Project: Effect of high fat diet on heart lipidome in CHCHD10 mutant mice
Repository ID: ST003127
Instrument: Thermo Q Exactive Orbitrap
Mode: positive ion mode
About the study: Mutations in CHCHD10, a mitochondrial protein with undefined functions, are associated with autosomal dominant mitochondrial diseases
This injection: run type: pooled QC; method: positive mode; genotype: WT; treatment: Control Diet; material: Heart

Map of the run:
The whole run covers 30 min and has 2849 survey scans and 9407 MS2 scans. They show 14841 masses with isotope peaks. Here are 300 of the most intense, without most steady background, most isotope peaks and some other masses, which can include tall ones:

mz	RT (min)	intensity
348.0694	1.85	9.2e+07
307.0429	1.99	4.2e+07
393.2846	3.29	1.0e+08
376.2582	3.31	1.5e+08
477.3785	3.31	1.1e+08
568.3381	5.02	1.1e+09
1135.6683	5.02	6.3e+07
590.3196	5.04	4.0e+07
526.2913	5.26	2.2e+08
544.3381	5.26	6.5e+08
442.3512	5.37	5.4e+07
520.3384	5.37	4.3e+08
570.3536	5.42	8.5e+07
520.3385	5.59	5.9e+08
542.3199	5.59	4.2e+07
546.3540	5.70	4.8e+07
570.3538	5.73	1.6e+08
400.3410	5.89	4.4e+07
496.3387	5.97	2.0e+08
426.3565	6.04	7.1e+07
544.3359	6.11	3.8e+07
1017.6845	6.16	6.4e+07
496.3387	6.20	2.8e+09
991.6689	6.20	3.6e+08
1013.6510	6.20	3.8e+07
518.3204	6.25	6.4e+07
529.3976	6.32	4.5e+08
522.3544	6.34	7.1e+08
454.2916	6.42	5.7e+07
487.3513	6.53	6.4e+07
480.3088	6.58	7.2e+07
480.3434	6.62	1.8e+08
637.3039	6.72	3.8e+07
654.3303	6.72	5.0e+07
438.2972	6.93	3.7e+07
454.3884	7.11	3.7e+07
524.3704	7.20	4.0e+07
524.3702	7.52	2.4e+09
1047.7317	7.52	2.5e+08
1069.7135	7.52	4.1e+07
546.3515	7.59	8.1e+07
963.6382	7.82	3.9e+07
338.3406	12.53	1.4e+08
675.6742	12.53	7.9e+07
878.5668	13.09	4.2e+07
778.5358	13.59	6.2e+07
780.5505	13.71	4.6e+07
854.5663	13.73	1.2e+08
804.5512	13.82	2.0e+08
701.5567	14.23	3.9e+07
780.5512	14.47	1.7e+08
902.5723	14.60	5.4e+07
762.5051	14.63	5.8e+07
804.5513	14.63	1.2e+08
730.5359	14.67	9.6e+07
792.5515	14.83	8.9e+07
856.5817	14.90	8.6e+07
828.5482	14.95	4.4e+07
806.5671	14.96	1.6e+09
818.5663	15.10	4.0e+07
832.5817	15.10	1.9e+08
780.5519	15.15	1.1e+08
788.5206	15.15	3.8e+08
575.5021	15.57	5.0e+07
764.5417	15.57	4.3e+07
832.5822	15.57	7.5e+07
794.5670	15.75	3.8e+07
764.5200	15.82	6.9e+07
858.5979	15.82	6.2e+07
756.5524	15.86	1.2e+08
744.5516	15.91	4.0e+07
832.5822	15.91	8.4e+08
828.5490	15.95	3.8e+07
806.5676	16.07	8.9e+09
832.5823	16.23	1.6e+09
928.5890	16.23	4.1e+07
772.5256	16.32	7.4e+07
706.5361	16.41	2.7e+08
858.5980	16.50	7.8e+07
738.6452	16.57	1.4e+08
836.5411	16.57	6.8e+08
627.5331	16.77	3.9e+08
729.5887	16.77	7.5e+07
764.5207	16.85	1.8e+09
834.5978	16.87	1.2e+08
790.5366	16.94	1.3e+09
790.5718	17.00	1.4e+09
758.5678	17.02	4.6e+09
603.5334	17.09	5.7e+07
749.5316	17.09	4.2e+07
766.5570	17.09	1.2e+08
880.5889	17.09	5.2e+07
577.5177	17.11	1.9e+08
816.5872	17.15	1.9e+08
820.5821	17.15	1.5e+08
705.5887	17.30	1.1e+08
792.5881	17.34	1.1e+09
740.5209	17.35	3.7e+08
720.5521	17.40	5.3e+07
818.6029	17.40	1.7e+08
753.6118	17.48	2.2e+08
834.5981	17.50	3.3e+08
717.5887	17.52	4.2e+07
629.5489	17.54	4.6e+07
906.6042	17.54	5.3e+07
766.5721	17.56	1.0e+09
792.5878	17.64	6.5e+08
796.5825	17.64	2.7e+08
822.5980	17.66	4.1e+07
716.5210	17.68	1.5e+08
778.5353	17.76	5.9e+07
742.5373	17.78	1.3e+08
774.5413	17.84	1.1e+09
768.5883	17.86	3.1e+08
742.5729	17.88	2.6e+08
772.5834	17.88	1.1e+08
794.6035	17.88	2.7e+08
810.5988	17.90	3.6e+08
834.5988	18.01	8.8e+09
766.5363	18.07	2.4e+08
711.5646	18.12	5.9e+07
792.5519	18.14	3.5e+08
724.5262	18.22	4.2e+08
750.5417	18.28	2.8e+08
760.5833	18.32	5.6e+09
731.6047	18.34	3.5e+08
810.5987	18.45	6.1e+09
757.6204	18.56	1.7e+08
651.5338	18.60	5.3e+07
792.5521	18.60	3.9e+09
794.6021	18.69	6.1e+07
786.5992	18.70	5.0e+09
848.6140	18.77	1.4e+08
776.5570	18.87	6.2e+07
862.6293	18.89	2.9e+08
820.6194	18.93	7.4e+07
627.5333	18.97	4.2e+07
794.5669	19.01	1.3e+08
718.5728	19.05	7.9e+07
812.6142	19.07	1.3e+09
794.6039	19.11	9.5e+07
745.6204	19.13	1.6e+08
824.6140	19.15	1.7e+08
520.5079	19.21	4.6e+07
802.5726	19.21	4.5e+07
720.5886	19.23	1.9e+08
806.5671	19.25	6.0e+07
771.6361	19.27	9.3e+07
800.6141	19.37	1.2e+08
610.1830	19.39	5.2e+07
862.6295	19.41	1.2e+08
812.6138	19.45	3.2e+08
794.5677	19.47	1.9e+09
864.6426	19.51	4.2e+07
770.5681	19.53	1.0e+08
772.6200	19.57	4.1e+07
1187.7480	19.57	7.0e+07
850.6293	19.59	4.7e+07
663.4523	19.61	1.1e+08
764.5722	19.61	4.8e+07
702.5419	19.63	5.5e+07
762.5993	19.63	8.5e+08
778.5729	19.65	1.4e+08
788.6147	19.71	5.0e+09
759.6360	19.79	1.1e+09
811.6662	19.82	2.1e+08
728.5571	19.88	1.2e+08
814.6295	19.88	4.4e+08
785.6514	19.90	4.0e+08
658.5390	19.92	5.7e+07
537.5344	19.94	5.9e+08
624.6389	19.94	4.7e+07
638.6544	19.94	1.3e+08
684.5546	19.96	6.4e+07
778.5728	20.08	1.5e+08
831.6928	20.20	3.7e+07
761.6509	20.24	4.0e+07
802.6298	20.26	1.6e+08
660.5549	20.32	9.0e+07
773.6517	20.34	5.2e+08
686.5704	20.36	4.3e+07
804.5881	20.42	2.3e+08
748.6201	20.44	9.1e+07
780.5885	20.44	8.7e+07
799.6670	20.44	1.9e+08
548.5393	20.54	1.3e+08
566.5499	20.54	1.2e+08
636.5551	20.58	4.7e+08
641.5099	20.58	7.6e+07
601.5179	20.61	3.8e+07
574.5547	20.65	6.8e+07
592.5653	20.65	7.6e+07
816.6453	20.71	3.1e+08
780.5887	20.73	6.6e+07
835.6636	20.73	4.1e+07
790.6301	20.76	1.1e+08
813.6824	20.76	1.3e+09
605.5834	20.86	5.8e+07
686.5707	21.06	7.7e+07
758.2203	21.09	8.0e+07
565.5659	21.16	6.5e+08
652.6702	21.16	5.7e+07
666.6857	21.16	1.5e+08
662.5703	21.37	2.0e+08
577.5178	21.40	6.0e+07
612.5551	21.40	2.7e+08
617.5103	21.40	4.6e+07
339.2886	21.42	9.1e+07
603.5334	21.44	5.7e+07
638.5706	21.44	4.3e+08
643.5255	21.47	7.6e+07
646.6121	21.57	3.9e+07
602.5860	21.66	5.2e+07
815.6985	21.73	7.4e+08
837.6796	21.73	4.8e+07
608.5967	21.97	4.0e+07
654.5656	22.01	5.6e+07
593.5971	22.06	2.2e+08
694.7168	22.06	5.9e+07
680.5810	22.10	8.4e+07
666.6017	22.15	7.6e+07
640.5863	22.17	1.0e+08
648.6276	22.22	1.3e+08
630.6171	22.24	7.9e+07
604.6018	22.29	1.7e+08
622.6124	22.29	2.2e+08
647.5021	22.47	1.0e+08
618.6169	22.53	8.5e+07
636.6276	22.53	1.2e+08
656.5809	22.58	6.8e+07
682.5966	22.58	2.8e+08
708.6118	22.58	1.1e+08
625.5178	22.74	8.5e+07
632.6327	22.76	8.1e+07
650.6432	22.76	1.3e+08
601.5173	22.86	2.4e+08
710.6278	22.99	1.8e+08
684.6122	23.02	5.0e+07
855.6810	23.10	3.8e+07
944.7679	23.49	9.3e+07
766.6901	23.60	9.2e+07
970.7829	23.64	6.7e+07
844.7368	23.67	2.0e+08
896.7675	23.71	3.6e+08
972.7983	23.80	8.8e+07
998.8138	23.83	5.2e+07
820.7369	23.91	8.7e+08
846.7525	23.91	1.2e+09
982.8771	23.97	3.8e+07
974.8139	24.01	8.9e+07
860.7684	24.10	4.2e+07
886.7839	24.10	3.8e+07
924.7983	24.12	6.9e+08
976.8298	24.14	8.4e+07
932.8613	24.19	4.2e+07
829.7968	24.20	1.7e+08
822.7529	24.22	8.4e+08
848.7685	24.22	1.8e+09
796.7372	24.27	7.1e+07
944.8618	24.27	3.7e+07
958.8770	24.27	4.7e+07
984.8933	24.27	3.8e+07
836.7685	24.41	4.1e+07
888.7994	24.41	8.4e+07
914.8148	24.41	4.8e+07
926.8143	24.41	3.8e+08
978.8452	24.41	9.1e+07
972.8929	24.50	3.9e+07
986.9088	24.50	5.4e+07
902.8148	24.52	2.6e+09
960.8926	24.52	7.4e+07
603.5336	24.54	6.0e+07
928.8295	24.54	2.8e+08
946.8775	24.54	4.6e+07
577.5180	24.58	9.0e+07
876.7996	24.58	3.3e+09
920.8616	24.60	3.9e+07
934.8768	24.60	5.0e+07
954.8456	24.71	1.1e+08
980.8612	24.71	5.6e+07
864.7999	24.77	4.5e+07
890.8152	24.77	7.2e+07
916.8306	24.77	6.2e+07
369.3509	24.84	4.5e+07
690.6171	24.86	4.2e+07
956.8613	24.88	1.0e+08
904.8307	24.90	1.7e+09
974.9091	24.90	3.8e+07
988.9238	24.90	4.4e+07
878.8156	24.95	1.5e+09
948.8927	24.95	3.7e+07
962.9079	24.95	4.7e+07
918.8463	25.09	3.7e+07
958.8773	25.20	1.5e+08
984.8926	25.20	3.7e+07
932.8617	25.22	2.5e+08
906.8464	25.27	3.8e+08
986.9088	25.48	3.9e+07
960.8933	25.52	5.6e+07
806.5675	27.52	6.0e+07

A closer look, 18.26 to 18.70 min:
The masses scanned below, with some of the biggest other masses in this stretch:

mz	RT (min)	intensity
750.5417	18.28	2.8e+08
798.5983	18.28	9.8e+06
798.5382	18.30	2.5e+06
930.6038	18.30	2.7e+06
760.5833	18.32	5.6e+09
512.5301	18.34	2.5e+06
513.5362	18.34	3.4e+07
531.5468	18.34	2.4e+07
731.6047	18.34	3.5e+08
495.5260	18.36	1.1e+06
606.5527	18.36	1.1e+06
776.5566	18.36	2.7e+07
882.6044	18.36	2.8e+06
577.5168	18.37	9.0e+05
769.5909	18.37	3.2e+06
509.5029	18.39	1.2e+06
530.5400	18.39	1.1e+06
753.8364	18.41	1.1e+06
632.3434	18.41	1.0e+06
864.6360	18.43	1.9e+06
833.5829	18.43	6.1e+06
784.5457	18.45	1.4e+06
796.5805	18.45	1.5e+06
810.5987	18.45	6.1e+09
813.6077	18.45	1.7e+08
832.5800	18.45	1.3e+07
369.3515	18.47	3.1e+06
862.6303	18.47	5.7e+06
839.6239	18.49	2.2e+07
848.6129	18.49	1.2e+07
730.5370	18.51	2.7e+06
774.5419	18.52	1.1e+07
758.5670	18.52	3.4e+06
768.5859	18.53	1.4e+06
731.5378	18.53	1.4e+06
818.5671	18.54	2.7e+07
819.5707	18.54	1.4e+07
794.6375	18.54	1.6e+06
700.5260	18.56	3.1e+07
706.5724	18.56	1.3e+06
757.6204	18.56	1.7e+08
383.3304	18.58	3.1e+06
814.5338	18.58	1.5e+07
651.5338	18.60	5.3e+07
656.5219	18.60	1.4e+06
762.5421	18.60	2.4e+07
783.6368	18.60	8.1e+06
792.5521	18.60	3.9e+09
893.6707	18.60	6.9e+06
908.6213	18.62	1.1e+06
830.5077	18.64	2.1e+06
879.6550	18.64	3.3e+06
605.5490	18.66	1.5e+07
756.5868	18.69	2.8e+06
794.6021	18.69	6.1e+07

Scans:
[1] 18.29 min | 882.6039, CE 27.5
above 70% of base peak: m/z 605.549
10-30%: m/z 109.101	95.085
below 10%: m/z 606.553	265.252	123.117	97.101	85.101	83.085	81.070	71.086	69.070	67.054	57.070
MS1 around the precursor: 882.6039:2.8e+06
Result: Ion C45H89NO13P+, likely [M+NH4]+ of C45H85O13P; structure open. Class: Glycerophospholipids.
Fragment ions:
m/z 605.549 C39H73O4+
m/z 265.252 C18H33O+
m/z 123.117 C9H15+
m/z 109.101 C8H13+
m/z 97.101 C7H13+
m/z 95.085 C7H11+
m/z 85.101 C6H13+
m/z 83.085 C6H11+
m/z 81.070 C6H9+
m/z 71.086 C5H11+
m/z 69.070 C5H9+
m/z 67.054 C5H7+
m/z 57.070 C4H9+

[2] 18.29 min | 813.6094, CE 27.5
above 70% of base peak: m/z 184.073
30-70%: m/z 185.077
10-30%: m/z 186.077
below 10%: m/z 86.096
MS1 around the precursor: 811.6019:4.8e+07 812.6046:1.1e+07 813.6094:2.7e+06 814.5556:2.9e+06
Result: Tentative composition C45H86N2O8P+. Another ion of the same compound would help confirm this.
Fragment ions:
m/z 86.096 C5H12N+

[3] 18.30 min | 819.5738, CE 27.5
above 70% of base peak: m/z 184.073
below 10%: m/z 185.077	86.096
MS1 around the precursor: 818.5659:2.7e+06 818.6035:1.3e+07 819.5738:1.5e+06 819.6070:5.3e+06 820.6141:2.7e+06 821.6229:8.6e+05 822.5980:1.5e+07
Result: Probably PE 42:7, C47H80NO8P, as [M+H]+. What was isolated is the M+1 isotope of that ion. The spectrum may be mixed.

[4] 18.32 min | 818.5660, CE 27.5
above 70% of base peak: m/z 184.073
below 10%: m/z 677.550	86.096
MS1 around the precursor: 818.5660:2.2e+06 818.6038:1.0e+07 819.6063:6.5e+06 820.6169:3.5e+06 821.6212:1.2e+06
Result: Lipid PE 42:7 (C47H80NO8P, [M+H]+); chains and positions are not fixed.
Fragment ions:
m/z 677.550 C45H73O4+
m/z 86.096 C5H12N+

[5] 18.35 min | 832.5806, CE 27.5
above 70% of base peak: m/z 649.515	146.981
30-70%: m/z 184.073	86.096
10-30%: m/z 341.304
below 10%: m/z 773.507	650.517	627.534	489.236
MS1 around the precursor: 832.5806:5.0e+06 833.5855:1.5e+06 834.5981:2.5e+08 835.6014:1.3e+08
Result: Ion C46H84NNaO8P+, likely [M+Na]+ of C46H84NO8P; structure open. Class: Glycerophospholipids.
Fragment ions:
m/z 773.507 C43H75NaO8P+
m/z 489.236 C25H39NaO6P+
m/z 341.304 C21H41O3+
m/z 146.981 C2H5NaO4P+
m/z 86.096 C5H12N+

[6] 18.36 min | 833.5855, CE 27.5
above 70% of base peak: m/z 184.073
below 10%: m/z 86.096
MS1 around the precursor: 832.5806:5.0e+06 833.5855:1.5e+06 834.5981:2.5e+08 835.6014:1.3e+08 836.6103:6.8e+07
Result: The ion is C46H84NNaO8P+. Class: Glycerophospholipids. What was isolated is the M+1 isotope of that ion.

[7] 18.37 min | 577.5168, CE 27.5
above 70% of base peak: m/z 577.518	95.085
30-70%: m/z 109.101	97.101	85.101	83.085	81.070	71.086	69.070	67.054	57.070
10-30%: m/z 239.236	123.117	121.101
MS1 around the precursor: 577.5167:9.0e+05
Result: Tentative composition C37H69O4+.
Fragment ions:
m/z 577.518 precursor
m/z 239.236 C16H31O+
m/z 123.117 C9H15+
m/z 121.101 C9H13+
m/z 109.101 C8H13+
m/z 97.101 C7H13+
m/z 95.085 C7H11+
m/z 85.101 C6H13+
m/z 83.085 C6H11+
m/z 81.070 C6H9+
m/z 71.086 C5H11+
m/z 69.070 C5H9+
m/z 67.054 C5H7+
m/z 57.070 C4H9+

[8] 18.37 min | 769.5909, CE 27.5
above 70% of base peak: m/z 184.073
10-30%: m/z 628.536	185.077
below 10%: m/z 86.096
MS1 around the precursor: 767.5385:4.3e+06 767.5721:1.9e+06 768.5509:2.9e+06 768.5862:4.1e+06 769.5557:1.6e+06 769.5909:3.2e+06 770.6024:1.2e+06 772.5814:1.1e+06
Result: Probably PC O-36:4, C44H82NO7P, as [M+H]+. What was isolated is the M+1 isotope of that ion.

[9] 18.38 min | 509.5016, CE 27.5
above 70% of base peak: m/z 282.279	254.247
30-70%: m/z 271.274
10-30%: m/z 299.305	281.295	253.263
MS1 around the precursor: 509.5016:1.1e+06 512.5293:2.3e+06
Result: Ion C32H65N2O2+, likely [M+H]+ of C32H64N2O2; structure open. Class: Fatty Acyls.
Ranked candidates for C32H64N2O2 [M+H]+:
N-[2-(tetradecanoylamino)ethyl]hexadecanamide, CCCCCCCCCCCCCCCC(=O)NCCNC(=O)CCCCCCCCCCCCC (50%)
something else (50%)
Fragment ions:
m/z 299.305 C18H39N2O+
m/z 282.279 C18H36NO+
m/z 281.295 C18H37N2+
m/z 271.274 C16H35N2O+
m/z 254.247 C16H32NO+
m/z 253.263 C16H33N2+

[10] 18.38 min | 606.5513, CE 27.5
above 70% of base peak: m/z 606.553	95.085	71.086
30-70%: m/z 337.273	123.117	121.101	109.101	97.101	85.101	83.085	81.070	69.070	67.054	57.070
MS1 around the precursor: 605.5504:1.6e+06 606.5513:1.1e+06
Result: Fragments with one fitting formula: 123.117 C9H15+, 121.101 C9H13+, 109.101 C8H13+, 97.101 C7H13+, 95.085 C7H11+, 85.101 C6H13+, 83.085 C6H11+, 81.070 C6H9+, 71.086 C5H11+, 69.070 C5H9+, 67.054 C5H7+, 57.070 C4H9+. No confident formula. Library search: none.

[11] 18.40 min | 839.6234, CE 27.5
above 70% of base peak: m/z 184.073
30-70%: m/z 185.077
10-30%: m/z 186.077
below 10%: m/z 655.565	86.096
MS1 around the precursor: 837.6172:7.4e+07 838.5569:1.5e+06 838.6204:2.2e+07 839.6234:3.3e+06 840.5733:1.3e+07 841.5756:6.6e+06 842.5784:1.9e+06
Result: Tentative composition C47H88N2O8P+. Another ion of the same compound would help confirm this.
Fragment ions:
m/z 655.565 C43H75O4+
m/z 86.096 C5H12N+

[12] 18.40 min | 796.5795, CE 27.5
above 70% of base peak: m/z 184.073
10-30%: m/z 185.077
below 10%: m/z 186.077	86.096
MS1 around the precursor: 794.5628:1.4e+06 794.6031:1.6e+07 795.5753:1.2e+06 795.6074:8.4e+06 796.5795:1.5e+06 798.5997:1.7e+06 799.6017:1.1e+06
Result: Ion C45H83NO8P+, likely [M+H]+ of C45H82NO8P; structure open. Class: Glycerophospholipids.
Fragment ions:
m/z 86.096 C5H12N+

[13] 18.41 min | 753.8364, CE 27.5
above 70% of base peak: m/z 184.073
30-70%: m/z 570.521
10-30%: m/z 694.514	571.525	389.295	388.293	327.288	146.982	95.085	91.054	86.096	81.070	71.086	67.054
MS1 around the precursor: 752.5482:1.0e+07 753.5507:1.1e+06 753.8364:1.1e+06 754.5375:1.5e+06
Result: Fragments with one fitting formula: 95.085 C7H11+, 91.054 C7H7+, 86.096 C5H12N+, 81.070 C6H9+, 71.086 C5H11+, 67.054 C5H7+. No confident formula. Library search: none. The spectrum may be mixed.

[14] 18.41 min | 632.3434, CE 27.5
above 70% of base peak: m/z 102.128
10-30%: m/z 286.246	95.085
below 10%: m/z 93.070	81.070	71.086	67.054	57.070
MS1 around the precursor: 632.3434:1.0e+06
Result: Fragments with one fitting formula: 102.128 C6H16N+, 95.085 C7H11+, 81.070 C6H9+. Tentative formulas, best first: C34H50NO10+, score 0.09. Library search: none.

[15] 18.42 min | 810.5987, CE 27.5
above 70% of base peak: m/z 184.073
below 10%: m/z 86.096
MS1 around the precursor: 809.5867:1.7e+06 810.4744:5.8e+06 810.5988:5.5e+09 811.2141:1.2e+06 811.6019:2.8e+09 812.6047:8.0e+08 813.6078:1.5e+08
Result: Appears at about the same time as scan 5, and together they fit one molecule, C46H84NO8P, as [M+Na]+ there and [M+H]+ here. That would make the ion C46H85NO8P+.
Fragment ions:
m/z 86.096 C5H12N+

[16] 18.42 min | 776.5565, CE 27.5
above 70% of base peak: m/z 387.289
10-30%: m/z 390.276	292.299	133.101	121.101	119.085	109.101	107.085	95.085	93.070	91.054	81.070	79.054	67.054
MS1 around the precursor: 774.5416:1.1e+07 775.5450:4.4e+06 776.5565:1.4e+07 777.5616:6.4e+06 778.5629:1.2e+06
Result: Ion C45H79NO7P+, likely [M+H]+ of C45H78NO7P; structure open. Class: Glycerophospholipids.
Fragment ions:
m/z 390.276 C20H41NO4P+
m/z 387.289 C25H39O3+
m/z 292.299 C20H38N+
m/z 133.101 C10H13+
m/z 121.101 C9H13+
m/z 119.085 C9H11+
m/z 109.101 C8H13+
m/z 107.085 C8H11+
m/z 95.085 C7H11+
m/z 93.070 C7H9+
m/z 91.054 C7H7+
m/z 81.070 C6H9+
m/z 79.054 C6H7+
m/z 67.054 C5H7+

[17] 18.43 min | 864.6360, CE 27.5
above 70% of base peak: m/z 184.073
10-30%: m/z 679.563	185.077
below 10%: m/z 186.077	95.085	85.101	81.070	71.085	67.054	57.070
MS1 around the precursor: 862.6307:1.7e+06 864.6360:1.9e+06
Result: Probably PC 42:6, C50H88NO8P, as [M+H]+. What was isolated is the M+2 isotope of that ion.

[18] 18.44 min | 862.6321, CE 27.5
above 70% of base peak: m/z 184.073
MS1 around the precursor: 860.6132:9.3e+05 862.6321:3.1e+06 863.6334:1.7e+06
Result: Ion C50H89NO8P+, likely [M+H]+ of C50H88NO8P; structure open. Class: Glycerophospholipids.

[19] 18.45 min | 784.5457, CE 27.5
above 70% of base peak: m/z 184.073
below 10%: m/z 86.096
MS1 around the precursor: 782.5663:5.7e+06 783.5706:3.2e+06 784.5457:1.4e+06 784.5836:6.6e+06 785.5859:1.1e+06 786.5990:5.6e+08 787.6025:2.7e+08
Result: Tentative composition C43H79NO9P+.
Fragment ions:
m/z 86.096 C5H12N+

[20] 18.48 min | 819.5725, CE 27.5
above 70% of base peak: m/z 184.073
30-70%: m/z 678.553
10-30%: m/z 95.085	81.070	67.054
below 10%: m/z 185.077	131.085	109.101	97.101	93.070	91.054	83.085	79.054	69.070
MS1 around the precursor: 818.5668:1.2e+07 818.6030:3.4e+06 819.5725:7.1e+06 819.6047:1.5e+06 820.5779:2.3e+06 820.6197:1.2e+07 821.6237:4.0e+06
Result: The ion is C47H81NO8P+. Class: Glycerophospholipids. What was isolated is the M+1 isotope of that ion.

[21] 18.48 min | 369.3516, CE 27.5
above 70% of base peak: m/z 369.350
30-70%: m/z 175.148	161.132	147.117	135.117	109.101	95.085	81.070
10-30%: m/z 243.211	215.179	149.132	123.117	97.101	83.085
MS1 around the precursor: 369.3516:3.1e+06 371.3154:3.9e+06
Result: The ion is C27H45+. Class: Steroids and steroid derivatives.
Fragment ions:
m/z 369.350 precursor
m/z 243.211 C18H27+
m/z 215.179 C16H23+
m/z 175.148 C13H19+
m/z 161.132 C12H17+
m/z 149.132 C11H17+
m/z 147.117 C11H15+
m/z 135.117 C10H15+
m/z 123.117 C9H15+
m/z 109.101 C8H13+
m/z 97.101 C7H13+
m/z 95.085 C7H11+
m/z 83.085 C6H11+
m/z 81.070 C6H9+

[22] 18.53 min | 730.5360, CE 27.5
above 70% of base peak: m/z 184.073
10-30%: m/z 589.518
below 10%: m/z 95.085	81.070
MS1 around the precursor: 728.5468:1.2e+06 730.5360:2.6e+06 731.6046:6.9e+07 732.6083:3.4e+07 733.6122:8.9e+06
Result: The ion is C40H77NO8P+. Class: Glycerophospholipids.
Fragment ions:
m/z 589.518 C38H69O4+
m/z 95.085 C7H11+
m/z 81.070 C6H9+

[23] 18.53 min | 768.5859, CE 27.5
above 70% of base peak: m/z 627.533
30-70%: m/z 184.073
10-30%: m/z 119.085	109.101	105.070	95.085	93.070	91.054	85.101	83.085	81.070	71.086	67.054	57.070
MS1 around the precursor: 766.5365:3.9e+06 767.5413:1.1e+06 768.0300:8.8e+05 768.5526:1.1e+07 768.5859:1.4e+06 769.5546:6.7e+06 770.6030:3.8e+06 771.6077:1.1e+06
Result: Tentative composition C44H83NO7P+. Class: Glycerophospholipids. A better scan would help confirm this. The spectrum may be mixed.
Fragment ions:
m/z 627.533 C41H71O4+
m/z 119.085 C9H11+
m/z 109.101 C8H13+
m/z 105.070 C8H9+
m/z 95.085 C7H11+
m/z 93.070 C7H9+
m/z 91.054 C7H7+
m/z 85.101 C6H13+
m/z 83.085 C6H11+
m/z 81.070 C6H9+
m/z 71.086 C5H11+
m/z 67.054 C5H7+
m/z 57.070 C4H9+

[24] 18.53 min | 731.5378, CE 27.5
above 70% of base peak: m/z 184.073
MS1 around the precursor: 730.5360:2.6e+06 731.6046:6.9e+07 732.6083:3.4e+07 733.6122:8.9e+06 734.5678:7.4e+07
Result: Tentative composition C40H77NO8P+. The spectrum may be mixed.

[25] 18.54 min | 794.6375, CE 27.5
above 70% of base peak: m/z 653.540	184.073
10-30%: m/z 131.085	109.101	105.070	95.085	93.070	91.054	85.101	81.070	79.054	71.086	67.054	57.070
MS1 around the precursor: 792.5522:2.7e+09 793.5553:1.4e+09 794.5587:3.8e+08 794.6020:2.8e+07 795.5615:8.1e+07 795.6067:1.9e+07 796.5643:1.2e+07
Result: Fragments with one fitting formula: 131.085 C10H11+, 109.101 C8H13+, 105.070 C8H9+, 95.085 C7H11+, 93.070 C7H9+, 91.054 C7H7+, 85.101 C6H13+, 81.070 C6H9+, 79.054 C6H7+, 71.086 C5H11+, 67.054 C5H7+, 57.070 C4H9+. Possible markers: 91.054 (benzyl or tropylium). No confident formula. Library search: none. The spectrum may be mixed.

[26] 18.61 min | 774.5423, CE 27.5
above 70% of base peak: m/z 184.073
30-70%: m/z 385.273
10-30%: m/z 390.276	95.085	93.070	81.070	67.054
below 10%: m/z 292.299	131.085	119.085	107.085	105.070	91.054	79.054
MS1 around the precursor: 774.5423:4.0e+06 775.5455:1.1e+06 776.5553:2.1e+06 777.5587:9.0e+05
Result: Tentative composition C43H78NNaO7P+. Class: Glycerophospholipids. Another ion of the same compound would help confirm this.
Fragment ions:
m/z 385.273 C25H37O3+
m/z 292.299 C20H38N+
m/z 131.085 C10H11+
m/z 119.085 C9H11+
m/z 107.085 C8H11+
m/z 105.070 C8H9+
m/z 95.085 C7H11+
m/z 93.070 C7H9+
m/z 91.054 C7H7+
m/z 81.070 C6H9+
m/z 79.054 C6H7+
m/z 67.054 C5H7+

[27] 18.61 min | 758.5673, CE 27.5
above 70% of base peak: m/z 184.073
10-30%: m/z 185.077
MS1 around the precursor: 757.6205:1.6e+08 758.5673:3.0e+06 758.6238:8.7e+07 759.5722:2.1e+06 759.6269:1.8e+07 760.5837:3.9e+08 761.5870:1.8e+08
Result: Ion C42H81NO8P+, likely [M+H]+ of C42H80NO8P; structure open. Class: Glycerophospholipids.

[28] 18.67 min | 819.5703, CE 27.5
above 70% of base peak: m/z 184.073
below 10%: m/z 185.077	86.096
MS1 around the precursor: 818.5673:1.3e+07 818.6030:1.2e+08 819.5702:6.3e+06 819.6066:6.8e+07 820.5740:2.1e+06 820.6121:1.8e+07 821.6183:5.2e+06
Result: Tentative composition C47H81NO8P+. The spectrum may be mixed.

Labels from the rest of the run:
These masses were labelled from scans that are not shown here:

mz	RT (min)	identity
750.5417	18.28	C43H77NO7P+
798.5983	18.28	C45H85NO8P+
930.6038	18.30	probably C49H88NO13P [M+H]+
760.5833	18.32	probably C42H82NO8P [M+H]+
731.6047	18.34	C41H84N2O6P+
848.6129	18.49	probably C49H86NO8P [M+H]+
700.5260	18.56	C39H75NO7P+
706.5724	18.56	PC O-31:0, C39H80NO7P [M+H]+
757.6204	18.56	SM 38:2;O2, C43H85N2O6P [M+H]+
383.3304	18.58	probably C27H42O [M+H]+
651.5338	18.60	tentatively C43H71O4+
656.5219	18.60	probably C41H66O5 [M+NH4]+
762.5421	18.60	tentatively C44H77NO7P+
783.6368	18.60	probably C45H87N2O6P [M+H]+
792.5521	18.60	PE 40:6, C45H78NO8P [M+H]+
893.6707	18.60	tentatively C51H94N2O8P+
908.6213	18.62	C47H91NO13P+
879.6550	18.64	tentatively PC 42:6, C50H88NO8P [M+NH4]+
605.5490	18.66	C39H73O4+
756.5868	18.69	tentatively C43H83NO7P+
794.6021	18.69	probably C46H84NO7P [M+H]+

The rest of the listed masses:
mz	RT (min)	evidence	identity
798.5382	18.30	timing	probably [M+Na]+ of the molecule that gives 776.5566 (C45H78NO7P)
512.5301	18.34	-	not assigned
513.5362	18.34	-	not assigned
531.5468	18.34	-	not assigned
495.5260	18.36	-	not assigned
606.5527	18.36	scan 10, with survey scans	probably an isotope peak of 605.5496
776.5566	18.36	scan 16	probably C45H78NO7P [M+H]+
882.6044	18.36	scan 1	probably C45H85O13P [M+NH4]+
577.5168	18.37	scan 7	tentatively C37H69O4+
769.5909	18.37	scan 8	perhaps an isotope peak of C44H83NO7P+
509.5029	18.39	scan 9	probably C32H64N2O2 [M+H]+
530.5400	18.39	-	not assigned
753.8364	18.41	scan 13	not assigned
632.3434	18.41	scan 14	not assigned
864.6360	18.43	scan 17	perhaps an isotope peak of C50H89NO8P+
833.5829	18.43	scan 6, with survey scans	probably an isotope peak of 832.5800
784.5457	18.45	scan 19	tentatively C43H79NO9P+
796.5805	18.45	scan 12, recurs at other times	probably C45H82NO8P [M+H]+ (perhaps background, or a peak's tail)
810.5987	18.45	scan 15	probably C46H84NO8P [M+H]+
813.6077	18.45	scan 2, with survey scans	probably an isotope peak of 810.5987, and not the ion that its scan alone suggests
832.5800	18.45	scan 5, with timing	probably [M+Na]+ of the molecule that gives 810.5987 (C46H84NO8P)
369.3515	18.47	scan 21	C27H45+
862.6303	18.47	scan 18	probably C50H88NO8P [M+H]+
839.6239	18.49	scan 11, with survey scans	probably an isotope peak of 836.6136, and not the ion that its scan alone suggests
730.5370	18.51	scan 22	C40H77NO8P+
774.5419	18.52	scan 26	tentatively C43H78NNaO7P+
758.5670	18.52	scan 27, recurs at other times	probably C42H80NO8P [M+H]+ (perhaps background, or a peak's tail)
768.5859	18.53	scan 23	tentatively C44H83NO7P+ (the spectrum may be mixed)
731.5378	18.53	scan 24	perhaps an isotope peak of C40H77NO8P+
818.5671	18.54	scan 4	PE 42:7, C47H80NO8P [M+H]+
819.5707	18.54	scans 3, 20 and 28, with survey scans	probably an isotope peak of 818.5671
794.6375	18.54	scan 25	not assigned
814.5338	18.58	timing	probably [M+Na]+ of the molecule that gives 792.5521 (PE 40:6)
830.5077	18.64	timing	probably [M+K]+ of the molecule that gives 792.5521 (PE 40:6)

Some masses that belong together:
- At 18.36 min, 2 masses probably come from one molecule, C45H78NO7P: 776.5566 [M+H]+ and 798.5382 [M+Na]+.
- At 18.45 min, 2 masses probably come from one molecule, C46H84NO8P: 810.5987 [M+H]+ and 832.5800 [M+Na]+.
- At 18.60 min, 3 masses probably come from one molecule, PE 40:6 (C45H78NO8P): 792.5521 [M+H]+, 814.5338 [M+Na]+ and 830.5077 [M+K]+.